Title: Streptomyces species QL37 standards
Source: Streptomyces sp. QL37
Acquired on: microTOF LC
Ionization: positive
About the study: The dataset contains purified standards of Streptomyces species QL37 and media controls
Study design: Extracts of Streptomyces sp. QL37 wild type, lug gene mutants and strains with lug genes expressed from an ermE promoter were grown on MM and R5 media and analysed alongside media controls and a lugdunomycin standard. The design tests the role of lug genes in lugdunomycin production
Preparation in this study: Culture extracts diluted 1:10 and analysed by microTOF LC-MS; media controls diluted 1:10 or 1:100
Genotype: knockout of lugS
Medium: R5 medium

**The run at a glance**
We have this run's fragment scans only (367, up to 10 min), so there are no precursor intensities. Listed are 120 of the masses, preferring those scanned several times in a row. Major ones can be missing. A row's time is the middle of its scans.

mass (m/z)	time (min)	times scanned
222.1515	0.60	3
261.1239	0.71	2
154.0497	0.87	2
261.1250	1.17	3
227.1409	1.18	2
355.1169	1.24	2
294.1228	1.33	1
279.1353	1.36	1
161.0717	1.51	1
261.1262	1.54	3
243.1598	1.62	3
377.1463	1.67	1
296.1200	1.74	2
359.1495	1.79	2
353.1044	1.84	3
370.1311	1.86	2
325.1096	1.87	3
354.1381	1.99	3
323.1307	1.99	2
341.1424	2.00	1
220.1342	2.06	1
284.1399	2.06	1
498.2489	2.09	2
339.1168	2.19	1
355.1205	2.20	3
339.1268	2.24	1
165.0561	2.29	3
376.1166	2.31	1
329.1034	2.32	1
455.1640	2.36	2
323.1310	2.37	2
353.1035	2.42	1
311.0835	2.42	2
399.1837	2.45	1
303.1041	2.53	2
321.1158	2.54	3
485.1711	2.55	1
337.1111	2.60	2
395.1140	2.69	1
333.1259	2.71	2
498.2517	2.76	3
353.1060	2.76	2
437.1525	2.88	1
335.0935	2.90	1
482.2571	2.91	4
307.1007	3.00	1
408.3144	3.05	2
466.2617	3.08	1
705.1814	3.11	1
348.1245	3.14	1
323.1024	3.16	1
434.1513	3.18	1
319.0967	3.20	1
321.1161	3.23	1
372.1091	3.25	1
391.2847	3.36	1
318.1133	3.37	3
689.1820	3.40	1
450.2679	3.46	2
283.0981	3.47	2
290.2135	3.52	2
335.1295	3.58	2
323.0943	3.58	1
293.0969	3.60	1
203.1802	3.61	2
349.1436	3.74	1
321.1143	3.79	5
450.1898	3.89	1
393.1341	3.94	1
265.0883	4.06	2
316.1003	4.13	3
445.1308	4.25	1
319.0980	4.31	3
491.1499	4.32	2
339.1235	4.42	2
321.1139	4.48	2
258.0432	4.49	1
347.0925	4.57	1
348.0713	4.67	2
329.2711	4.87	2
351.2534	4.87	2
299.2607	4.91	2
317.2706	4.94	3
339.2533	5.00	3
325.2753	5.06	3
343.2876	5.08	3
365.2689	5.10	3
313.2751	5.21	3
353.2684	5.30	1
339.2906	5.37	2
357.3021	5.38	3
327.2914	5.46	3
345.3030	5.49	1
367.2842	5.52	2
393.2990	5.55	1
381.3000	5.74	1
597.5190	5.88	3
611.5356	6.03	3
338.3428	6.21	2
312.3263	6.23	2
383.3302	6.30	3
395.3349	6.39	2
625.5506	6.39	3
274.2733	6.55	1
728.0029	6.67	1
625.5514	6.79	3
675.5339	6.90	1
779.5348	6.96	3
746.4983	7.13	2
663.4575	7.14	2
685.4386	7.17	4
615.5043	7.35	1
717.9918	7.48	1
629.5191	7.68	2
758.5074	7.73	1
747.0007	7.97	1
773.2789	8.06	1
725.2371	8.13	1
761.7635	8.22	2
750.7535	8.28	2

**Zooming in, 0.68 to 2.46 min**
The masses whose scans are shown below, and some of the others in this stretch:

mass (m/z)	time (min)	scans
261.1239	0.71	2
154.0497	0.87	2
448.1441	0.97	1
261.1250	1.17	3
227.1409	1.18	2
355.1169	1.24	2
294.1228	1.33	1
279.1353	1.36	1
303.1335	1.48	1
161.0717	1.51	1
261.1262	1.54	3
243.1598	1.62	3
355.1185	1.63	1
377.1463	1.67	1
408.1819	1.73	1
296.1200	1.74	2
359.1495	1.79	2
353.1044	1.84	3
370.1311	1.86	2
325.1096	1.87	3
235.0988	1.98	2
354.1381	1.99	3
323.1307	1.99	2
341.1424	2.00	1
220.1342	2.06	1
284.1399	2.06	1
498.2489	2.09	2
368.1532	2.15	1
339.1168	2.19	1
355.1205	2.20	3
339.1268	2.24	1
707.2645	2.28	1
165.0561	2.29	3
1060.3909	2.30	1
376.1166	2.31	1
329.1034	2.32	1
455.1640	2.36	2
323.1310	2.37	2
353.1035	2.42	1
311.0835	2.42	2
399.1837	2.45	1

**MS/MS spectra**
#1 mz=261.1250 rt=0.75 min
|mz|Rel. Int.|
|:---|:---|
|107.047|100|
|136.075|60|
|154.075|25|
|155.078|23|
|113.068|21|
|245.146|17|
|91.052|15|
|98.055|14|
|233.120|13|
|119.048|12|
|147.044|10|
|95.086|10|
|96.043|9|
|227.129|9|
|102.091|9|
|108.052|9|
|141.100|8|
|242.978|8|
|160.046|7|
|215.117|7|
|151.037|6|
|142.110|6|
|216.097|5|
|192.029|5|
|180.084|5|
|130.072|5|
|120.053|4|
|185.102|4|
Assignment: [M+H]+ of C14H16N2O3. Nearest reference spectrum cyclo(tyrosyl-prolyl), O=C1NC(Cc2ccc(O)cc2)C(=O)N2CCCC12; the fit is partial, so an isomer is as likely.
Assigned peaks: m/z 91.052 C2H7N2O2+; m/z 107.047 C2H7N2O3+; m/z 119.048 C8H7O+; m/z 136.075 C8H10NO+; m/z 147.044 C9H7O2+

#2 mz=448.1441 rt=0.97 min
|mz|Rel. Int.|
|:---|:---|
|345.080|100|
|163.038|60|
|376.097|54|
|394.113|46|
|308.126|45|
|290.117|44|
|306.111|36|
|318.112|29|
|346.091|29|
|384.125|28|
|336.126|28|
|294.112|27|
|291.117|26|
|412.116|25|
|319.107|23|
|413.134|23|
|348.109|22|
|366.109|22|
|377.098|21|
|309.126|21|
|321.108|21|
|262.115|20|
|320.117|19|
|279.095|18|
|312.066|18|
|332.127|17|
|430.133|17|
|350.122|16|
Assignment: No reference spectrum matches. Tentative formulas, best first: C24H23N3O4P+, score 0.21. Neutral losses: H2O to 430.133, 3 H2O to 394.113, CH2O2 + H2O to 384.125.

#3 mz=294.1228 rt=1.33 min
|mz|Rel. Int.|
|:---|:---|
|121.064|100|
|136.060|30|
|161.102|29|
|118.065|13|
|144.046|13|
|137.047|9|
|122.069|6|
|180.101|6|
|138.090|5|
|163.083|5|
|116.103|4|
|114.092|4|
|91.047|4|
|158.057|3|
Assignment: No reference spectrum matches. Formula: undetermined.

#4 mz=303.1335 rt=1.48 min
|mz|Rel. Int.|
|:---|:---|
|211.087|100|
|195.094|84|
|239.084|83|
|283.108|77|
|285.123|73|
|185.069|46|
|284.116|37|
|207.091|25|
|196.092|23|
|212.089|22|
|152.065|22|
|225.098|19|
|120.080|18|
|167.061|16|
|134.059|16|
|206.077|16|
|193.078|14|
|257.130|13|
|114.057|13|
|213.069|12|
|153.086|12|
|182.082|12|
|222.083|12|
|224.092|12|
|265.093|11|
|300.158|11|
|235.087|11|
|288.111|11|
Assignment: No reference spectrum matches. Formula: undetermined. Neutral losses: H2O to 285.123.

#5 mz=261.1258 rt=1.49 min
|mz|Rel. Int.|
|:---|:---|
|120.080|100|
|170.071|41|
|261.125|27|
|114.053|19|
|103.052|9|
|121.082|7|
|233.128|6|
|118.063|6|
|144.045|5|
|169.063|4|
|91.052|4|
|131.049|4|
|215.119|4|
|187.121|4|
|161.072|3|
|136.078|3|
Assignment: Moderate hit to cyclo(Phe-4-Hyp), O=C1NC(Cc2ccccc2)C(=O)N2CC(O)CC12; C14H16N2O3 as [M+H]+. The formula is firmer than the structure.
Assigned peaks: m/z 103.052 C3H7N2O2+; m/z 120.080 C8H10N+; m/z 131.049 C9H7O+; m/z 169.063 C12H9O+; m/z 233.128 C13H17N2O2+; m/z 261.125 precursor

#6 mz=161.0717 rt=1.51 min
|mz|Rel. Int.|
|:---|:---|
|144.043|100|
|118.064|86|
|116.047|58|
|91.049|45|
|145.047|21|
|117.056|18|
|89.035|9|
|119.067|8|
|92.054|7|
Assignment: Likely formula C9H8N2O ([M+H]+, ion C9H9N2O+). (p = 1.00).
Assigned peaks: m/z 118.064 C8H8N+; m/z 144.043 C9H6NO+
Candidates for C9H8N2O [M+H]+, with the chance of each: 35% 1H-indole-5-carboxamide, NC(=O)c1ccc2[nH]ccc2c1; 14% 1H-indole-3-carboxamide, NC(=O)c1c[nH]c2ccccc12; 4% 1H-indole-4-carboxamide, NC(=O)c1cccc2[nH]ccc12; 47% not listed

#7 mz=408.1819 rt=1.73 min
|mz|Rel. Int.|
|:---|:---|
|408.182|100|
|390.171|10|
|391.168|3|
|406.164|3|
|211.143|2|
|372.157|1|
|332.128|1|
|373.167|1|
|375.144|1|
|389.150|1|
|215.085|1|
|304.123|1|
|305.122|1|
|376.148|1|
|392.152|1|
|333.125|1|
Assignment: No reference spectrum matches. Formula: undetermined. Neutral losses: H2O to 390.171, 2 H2O to 372.157.

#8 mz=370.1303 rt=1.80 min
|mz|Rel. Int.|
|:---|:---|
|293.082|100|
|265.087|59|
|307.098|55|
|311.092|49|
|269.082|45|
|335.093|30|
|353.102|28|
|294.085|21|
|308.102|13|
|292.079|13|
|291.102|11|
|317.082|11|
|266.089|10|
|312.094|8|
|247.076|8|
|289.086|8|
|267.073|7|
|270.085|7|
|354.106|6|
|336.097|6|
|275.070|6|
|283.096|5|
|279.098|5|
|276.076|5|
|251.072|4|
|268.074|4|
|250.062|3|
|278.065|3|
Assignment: Likely formula C20H19NO6 ([M+H]+, ion C20H20NO6+). (p = 0.90).
Assigned peaks: m/z 247.076 C17H11O2+; m/z 265.087 C17H13O3+; m/z 268.074 C19H10NO+; m/z 269.082 C16H13O4+; m/z 275.070 C18H11O3+; m/z 283.096 C17H15O4+; m/z 289.086 C19H13O3+; m/z 291.102 C19H15O3+; m/z 292.079 C14H14NO6+; m/z 293.082 C18H13O4+; m/z 307.098 C19H15O4+; m/z 311.092 C18H15O5+; m/z 317.082 C20H13O4+; m/z 335.093 C20H15O5+; m/z 353.102 C20H17O6+

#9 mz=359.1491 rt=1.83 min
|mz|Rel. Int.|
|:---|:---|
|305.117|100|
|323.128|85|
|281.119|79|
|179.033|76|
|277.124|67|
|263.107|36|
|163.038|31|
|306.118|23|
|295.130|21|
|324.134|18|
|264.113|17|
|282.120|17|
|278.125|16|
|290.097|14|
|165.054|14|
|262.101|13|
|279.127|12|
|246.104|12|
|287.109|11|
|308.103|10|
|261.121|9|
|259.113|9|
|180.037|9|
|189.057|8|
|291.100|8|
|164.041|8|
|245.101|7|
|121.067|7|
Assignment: Likely formula C20H22O6 ([M+H]+, ion C20H23O6+). (p = 0.97).
Assigned peaks: m/z 163.038 C9H7O3+; m/z 165.054 C9H9O3+; m/z 179.033 C9H7O4+; m/z 245.101 C11H17O6+; m/z 259.113 C19H15O+; m/z 263.107 C18H15O2+; m/z 277.124 C19H17O2+; m/z 281.119 C18H17O3+; m/z 287.109 C20H15O2+; m/z 291.100 C19H15O3+; m/z 295.130 C19H19O3+; m/z 305.117 C20H17O3+; m/z 323.128 C20H19O4+
Candidates for C20H22O6 [M+H]+, with the chance of each: 32% COc1cccc2c1C(O)C1(O)C=CC3=C(C(=O)CC(C)(O)C3)C1C2O; 13% COc1cccc2c1C(O)C1(O)C=CC3=C(C(=O)CC(C)C3O)C1C2O; 55% not listed

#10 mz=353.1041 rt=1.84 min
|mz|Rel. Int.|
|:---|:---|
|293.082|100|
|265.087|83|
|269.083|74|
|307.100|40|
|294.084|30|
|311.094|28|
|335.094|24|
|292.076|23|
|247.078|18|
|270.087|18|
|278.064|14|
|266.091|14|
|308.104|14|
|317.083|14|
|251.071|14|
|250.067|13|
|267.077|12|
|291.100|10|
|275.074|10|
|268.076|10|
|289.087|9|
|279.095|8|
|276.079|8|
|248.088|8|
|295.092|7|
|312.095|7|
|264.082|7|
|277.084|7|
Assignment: Appears at about the same time as scan 8, and together they fit one molecule, C20H19NO6, as [M+H]+ there and [M+H-NH3]+ here. Without that clue: Tentatively COc1cccc2c1C(=O)c1c(O)cc3c(c1C2=O)C(=O)CC(C)(O)C3 or a related isomer (C20H16O6, [M+H]+). (p = 0.56).
Assigned peaks: m/z 247.078 C17H11O2+; m/z 251.071 C16H11O3+; m/z 265.087 C17H13O3+; m/z 269.083 C16H13O4+; m/z 277.084 C18H13O3+; m/z 289.087 C19H13O3+; m/z 291.100 C19H15O3+; m/z 293.082 C18H13O4+; m/z 307.100 C19H15O4+; m/z 311.094 C18H15O5+; m/z 317.083 C20H13O4+; m/z 335.094 C20H15O5+
Candidates for C20H16O6 [M+H]+, with the chance of each: 10% COc1cccc2c1C(=O)c1c(O)cc3c(c1C2=O)C(=O)CC(C)(O)C3; 90% not listed

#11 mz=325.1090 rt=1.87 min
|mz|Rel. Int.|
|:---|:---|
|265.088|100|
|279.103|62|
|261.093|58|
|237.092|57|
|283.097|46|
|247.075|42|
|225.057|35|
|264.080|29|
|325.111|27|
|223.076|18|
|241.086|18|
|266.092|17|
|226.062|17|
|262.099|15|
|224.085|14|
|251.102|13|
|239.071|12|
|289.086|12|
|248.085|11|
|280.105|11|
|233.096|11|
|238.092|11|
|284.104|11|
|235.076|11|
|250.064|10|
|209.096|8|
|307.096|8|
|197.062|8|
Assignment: Likely formula C19H16O5 ([M+H]+, ion C19H17O5+). (p = 0.96).
Assigned peaks: m/z 197.062 C13H9O2+; m/z 209.096 C15H13O+; m/z 223.076 C15H11O2+; m/z 233.096 C17H13O+; m/z 235.076 C16H11O2+; m/z 237.092 C16H13O2+; m/z 239.071 C15H11O3+; m/z 241.086 C15H13O3+; m/z 247.075 C17H11O2+; m/z 261.093 C18H13O2+; m/z 265.088 C17H13O3+; m/z 279.103 C18H15O3+; m/z 283.097 C17H15O4+; m/z 289.086 C19H13O3+; m/z 307.096 C19H15O4+; m/z 325.111 precursor

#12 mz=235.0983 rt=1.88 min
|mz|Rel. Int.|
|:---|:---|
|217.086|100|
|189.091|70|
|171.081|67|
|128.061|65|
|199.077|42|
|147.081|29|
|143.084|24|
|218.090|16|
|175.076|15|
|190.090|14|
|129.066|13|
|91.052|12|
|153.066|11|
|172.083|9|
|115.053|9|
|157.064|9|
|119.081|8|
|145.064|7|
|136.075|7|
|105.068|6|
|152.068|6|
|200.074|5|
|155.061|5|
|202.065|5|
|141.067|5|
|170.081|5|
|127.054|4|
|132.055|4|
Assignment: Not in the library, but it fragments like Dihydrocitrinone (Cc1c(O)c(C(=O)O)c(O)c2c1C(C)C(C)OC2=O) offset by -31.9898 = -O2. So [M+H]+ of C13H14O4. The formula is firmer than the structure.
Assigned peaks: m/z 105.068 C8H9+; m/z 115.053 C9H7+; m/z 127.054 C10H7+; m/z 143.084 C11H11+; m/z 147.081 C10H11O+; m/z 157.064 C11H9O+; m/z 171.081 C12H11O+; m/z 175.076 C11H11O2+; m/z 189.091 C12H13O2+; m/z 199.077 C13H11O2+; m/z 217.086 C13H13O3+

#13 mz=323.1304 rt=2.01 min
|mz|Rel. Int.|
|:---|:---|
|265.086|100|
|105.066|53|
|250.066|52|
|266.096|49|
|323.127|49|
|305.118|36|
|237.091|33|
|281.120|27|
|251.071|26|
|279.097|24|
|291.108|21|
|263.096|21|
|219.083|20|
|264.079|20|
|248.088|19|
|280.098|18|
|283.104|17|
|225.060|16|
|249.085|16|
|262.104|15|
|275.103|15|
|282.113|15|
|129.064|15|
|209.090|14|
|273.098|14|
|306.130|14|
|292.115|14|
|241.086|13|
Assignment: Tentative composition C20H19O4+. Some main peaks are unassigned, so the spectrum may be mixed.

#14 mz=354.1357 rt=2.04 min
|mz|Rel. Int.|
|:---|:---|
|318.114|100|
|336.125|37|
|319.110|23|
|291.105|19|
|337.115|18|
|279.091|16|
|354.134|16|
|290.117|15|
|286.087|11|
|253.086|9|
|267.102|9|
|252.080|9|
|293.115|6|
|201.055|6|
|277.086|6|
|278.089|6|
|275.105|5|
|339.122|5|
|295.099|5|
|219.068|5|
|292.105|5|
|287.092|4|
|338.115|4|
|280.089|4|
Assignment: Level 4: C20H20NO5+.
Assigned peaks: m/z 201.055 C12H9O3+; m/z 252.080 C19H10N+; m/z 253.086 C16H13O3+; m/z 267.102 C17H15O3+; m/z 275.105 C19H15O2+; m/z 277.086 C18H13O3+; m/z 286.087 C19H12NO2+; m/z 290.117 C19H16NO2+; m/z 291.105 C19H15O3+; m/z 293.115 C19H17O3+; m/z 295.099 C18H15O4+; m/z 318.114 C20H16NO3+; m/z 336.125 C20H18NO4+; m/z 354.134 precursor

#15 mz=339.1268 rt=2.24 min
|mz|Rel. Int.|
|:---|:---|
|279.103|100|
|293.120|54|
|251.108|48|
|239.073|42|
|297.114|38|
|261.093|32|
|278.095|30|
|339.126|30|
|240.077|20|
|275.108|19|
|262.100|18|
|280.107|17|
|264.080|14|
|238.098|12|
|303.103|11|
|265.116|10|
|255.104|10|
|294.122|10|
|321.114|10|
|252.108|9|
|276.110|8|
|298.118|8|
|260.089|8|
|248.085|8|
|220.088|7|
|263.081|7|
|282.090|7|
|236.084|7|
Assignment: Likely formula C20H18O5 ([M+H]+, ion C20H19O5+). (p = 0.92).
Assigned peaks: m/z 239.073 C15H11O3+; m/z 251.108 C17H15O2+; m/z 255.104 C16H15O3+; m/z 261.093 C18H13O2+; m/z 275.108 C19H15O2+; m/z 279.103 C18H15O3+; m/z 293.120 C19H17O3+; m/z 297.114 C18H17O4+; m/z 303.103 C20H15O3+; m/z 321.114 C20H17O4+; m/z 339.126 precursor
Candidates for C20H18O5 [M+H]+, with the chance of each: 33% COc1cccc2c1C1Oc3ccc4c(c3C2O1)C(=O)CC(C)(O)C4; 8% COc1cccc2c1C1OC2C23OC12C=CC1=C3C(=O)CC(C)(O)C1; 7% 12-deoxo-12-hydroxy-8-O-methyltetrangomycin, COc1cccc2c1C(=O)c1ccc3c(c1C2O)C(=O)CC(C)(O)C3; 52% not listed

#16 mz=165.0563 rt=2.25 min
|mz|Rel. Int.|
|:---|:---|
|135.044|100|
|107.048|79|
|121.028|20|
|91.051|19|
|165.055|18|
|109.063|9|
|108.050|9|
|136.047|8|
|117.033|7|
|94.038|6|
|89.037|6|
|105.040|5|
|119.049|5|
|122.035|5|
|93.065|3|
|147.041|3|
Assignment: The ion is C9H9O3+. (p = 1.00).
Assigned peaks: m/z 107.048 C7H7O+; m/z 109.063 C7H9O+; m/z 117.033 C8H5O+; m/z 119.049 C8H7O+; m/z 121.028 C7H5O2+; m/z 135.044 C8H7O2+; m/z 165.055 precursor

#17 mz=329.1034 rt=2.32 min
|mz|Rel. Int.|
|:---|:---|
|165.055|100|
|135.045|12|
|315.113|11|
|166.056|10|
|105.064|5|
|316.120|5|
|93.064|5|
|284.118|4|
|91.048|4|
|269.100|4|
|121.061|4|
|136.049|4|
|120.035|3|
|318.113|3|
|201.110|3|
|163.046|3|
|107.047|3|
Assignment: Tentative composition C18H17O6+. (p = 0.90).
Assigned peaks: m/z 135.045 C8H7O2+; m/z 165.055 C9H9O3+

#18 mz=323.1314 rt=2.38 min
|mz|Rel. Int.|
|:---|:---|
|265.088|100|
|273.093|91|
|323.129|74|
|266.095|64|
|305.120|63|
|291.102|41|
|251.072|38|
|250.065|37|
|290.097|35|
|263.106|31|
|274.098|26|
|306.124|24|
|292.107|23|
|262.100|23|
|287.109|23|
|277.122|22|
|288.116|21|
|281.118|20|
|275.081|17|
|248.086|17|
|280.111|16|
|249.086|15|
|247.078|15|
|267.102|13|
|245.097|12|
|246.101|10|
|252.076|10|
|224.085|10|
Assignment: The ion is C20H19O4+. (p = 0.95).
Assigned peaks: m/z 245.097 C18H13O+; m/z 251.072 C16H11O3+; m/z 263.106 C18H15O2+; m/z 265.088 C17H13O3+; m/z 267.102 C17H15O3+; m/z 273.093 C19H13O2+; m/z 277.122 C19H17O2+; m/z 281.118 C18H17O3+; m/z 287.109 C20H15O2+; m/z 291.102 C19H15O3+; m/z 305.120 C20H17O3+; m/z 323.129 precursor

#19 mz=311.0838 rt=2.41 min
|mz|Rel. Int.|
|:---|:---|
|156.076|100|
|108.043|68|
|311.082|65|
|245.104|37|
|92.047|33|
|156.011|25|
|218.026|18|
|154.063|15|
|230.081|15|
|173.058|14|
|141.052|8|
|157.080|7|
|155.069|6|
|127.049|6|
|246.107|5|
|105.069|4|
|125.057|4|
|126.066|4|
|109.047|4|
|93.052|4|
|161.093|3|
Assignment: Sulfadimethoxine, C12H14N4O4S, [M+H]+, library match (level 2). SMILES COc1cc(NS(=O)(=O)c2ccc(N)cc2)nc(OC)n1 Ambiguous: Sulfadoxine (COc1ncnc(NS(=O)(=O)c2ccc(N)cc2)c1OC) fits too.
Assigned peaks: m/z 108.043 C6H6NO+; m/z 125.057 C2H9N2O4+; m/z 126.066 C5H8N3O+; m/z 127.049 C5H7N2O2+; m/z 156.011 C6H6NO2S+; m/z 156.076 C6H10N3O2+; m/z 218.026 C11H8NO2S+; m/z 245.104 C12H13N4O2+; m/z 311.082 precursor

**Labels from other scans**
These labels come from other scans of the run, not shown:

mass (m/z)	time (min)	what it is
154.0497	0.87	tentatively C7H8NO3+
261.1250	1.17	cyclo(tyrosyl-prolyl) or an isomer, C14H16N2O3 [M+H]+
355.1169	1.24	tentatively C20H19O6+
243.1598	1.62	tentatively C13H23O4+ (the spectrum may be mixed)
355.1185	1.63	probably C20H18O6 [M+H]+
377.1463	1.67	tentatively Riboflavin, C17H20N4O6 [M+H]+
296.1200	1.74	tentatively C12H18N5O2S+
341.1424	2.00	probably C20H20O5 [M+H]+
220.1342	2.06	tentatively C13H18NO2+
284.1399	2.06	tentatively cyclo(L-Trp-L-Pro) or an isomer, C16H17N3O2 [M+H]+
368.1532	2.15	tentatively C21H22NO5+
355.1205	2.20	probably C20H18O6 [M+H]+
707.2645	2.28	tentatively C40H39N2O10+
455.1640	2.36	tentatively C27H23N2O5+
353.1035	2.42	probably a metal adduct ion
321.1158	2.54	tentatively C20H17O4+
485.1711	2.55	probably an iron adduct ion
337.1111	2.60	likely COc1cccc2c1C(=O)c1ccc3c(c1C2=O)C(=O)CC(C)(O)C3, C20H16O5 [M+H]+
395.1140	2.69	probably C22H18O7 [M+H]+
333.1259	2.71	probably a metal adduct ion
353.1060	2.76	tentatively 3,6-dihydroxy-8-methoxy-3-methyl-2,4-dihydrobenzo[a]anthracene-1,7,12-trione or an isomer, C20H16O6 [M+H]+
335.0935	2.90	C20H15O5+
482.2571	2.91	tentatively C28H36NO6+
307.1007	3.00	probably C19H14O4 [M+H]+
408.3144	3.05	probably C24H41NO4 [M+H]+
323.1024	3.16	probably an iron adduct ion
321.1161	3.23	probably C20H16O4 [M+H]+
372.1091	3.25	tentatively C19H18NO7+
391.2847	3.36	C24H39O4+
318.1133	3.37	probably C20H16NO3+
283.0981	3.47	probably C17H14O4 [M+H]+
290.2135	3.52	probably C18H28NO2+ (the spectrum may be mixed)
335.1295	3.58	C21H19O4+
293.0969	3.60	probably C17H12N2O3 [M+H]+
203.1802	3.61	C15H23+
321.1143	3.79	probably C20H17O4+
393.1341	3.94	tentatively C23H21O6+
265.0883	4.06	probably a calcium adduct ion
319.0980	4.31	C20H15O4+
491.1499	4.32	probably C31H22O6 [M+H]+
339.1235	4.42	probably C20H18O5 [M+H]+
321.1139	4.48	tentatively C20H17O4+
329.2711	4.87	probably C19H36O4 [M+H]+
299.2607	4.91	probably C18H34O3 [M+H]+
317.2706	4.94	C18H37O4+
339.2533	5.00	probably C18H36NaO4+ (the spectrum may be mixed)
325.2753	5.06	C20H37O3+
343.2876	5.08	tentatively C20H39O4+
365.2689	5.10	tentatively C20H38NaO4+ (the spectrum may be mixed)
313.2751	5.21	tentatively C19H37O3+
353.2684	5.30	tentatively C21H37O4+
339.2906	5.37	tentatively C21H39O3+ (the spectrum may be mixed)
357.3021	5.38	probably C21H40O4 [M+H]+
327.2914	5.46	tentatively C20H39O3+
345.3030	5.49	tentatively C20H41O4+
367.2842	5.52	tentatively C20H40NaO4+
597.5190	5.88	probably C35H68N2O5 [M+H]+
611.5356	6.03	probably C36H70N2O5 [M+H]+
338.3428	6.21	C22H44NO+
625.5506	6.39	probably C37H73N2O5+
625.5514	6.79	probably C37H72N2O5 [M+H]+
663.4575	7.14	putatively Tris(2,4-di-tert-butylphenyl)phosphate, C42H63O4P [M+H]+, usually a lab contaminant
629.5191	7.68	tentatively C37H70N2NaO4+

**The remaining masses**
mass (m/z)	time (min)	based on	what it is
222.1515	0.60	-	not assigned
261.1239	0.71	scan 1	tentatively cyclo(tyrosyl-prolyl) or an isomer, C14H16N2O3 [M+H]+
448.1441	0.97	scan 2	not assigned
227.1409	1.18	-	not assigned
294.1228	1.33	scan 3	not assigned
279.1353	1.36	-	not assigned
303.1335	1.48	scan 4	not assigned
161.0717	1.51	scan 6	probably C9H8N2O [M+H]+
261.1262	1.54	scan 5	tentatively cyclo(Phe-4-Hyp) or an isomer, C14H16N2O3 [M+H]+
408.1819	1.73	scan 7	not assigned
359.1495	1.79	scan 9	probably C20H22O6 [M+H]+
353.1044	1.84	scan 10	tentatively COc1cccc2c1C(=O)c1c(O)cc3c(c1C2=O)C(=O)CC(C)(O)C3 or an isomer, C20H16O6 [M+H]+
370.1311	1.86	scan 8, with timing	probably [M+NH4]+ of the molecule that gives 353.1044 (C20H16O6)
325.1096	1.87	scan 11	probably C19H16O5 [M+H]+
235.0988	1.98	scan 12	probably C13H14O4 [M+H]+
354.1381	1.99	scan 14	C20H20NO5+
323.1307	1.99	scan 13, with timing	probably [M+H-H2O]+ of the molecule that gives 341.1424 (C20H20O5)
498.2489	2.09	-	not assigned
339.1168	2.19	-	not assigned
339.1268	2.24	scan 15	probably C20H18O5 [M+H]+
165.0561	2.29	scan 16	C9H9O3+
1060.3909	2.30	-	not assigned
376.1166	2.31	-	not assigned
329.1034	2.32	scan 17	tentatively C18H17O6+
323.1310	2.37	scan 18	C20H19O4+
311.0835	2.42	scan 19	putatively Sulfadimethoxine or an isomer, C12H14N4O4S [M+H]+, often an added standard
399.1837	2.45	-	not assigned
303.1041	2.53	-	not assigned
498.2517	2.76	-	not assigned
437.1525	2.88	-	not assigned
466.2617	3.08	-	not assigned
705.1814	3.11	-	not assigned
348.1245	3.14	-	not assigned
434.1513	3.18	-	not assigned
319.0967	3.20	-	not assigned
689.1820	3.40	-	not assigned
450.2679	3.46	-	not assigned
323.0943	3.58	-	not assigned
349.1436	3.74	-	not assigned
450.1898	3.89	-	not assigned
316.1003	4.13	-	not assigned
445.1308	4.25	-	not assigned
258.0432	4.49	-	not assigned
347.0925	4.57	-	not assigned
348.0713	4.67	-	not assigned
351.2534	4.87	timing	probably [M+Na]+ of the molecule that gives 329.2711 (C19H36O4)
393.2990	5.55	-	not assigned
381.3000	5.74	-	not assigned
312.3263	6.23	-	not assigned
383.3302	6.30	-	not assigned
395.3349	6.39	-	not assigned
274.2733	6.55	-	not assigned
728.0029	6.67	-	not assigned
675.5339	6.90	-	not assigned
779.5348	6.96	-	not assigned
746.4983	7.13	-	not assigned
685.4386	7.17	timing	probably [M+Na]+ of the molecule that gives 663.4575 (putatively Tris(2,4-di-tert-butylphenyl)phosphate), usually a lab contaminant
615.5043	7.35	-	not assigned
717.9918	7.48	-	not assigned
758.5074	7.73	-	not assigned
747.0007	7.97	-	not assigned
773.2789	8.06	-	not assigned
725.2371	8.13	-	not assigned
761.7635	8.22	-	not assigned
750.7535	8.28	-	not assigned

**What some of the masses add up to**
- At 1.84 min, 2 masses probably come from one molecule, tentatively COc1cccc2c1C(=O)c1c(O)cc3c(c1C2=O)C(=O)CC(C)(O)C3 or an isomer (C20H16O6): 353.1044 [M+H]+ and 370.1311 [M+NH4]+.
- At 2.00 min, 2 masses probably come from one molecule, C20H20O5: 341.1424 [M+H]+ and 323.1307 [M+H-H2O]+.
- At 4.87 min, 2 masses probably come from one molecule, C19H36O4: 329.2711 [M+H]+ and 351.2534 [M+Na]+.
- At 7.14 min, 2 masses probably come from one molecule, putatively Tris(2,4-di-tert-butylphenyl)phosphate (C42H63O4P), usually a lab contaminant: 663.4575 [M+H]+ and 685.4386 [M+Na]+.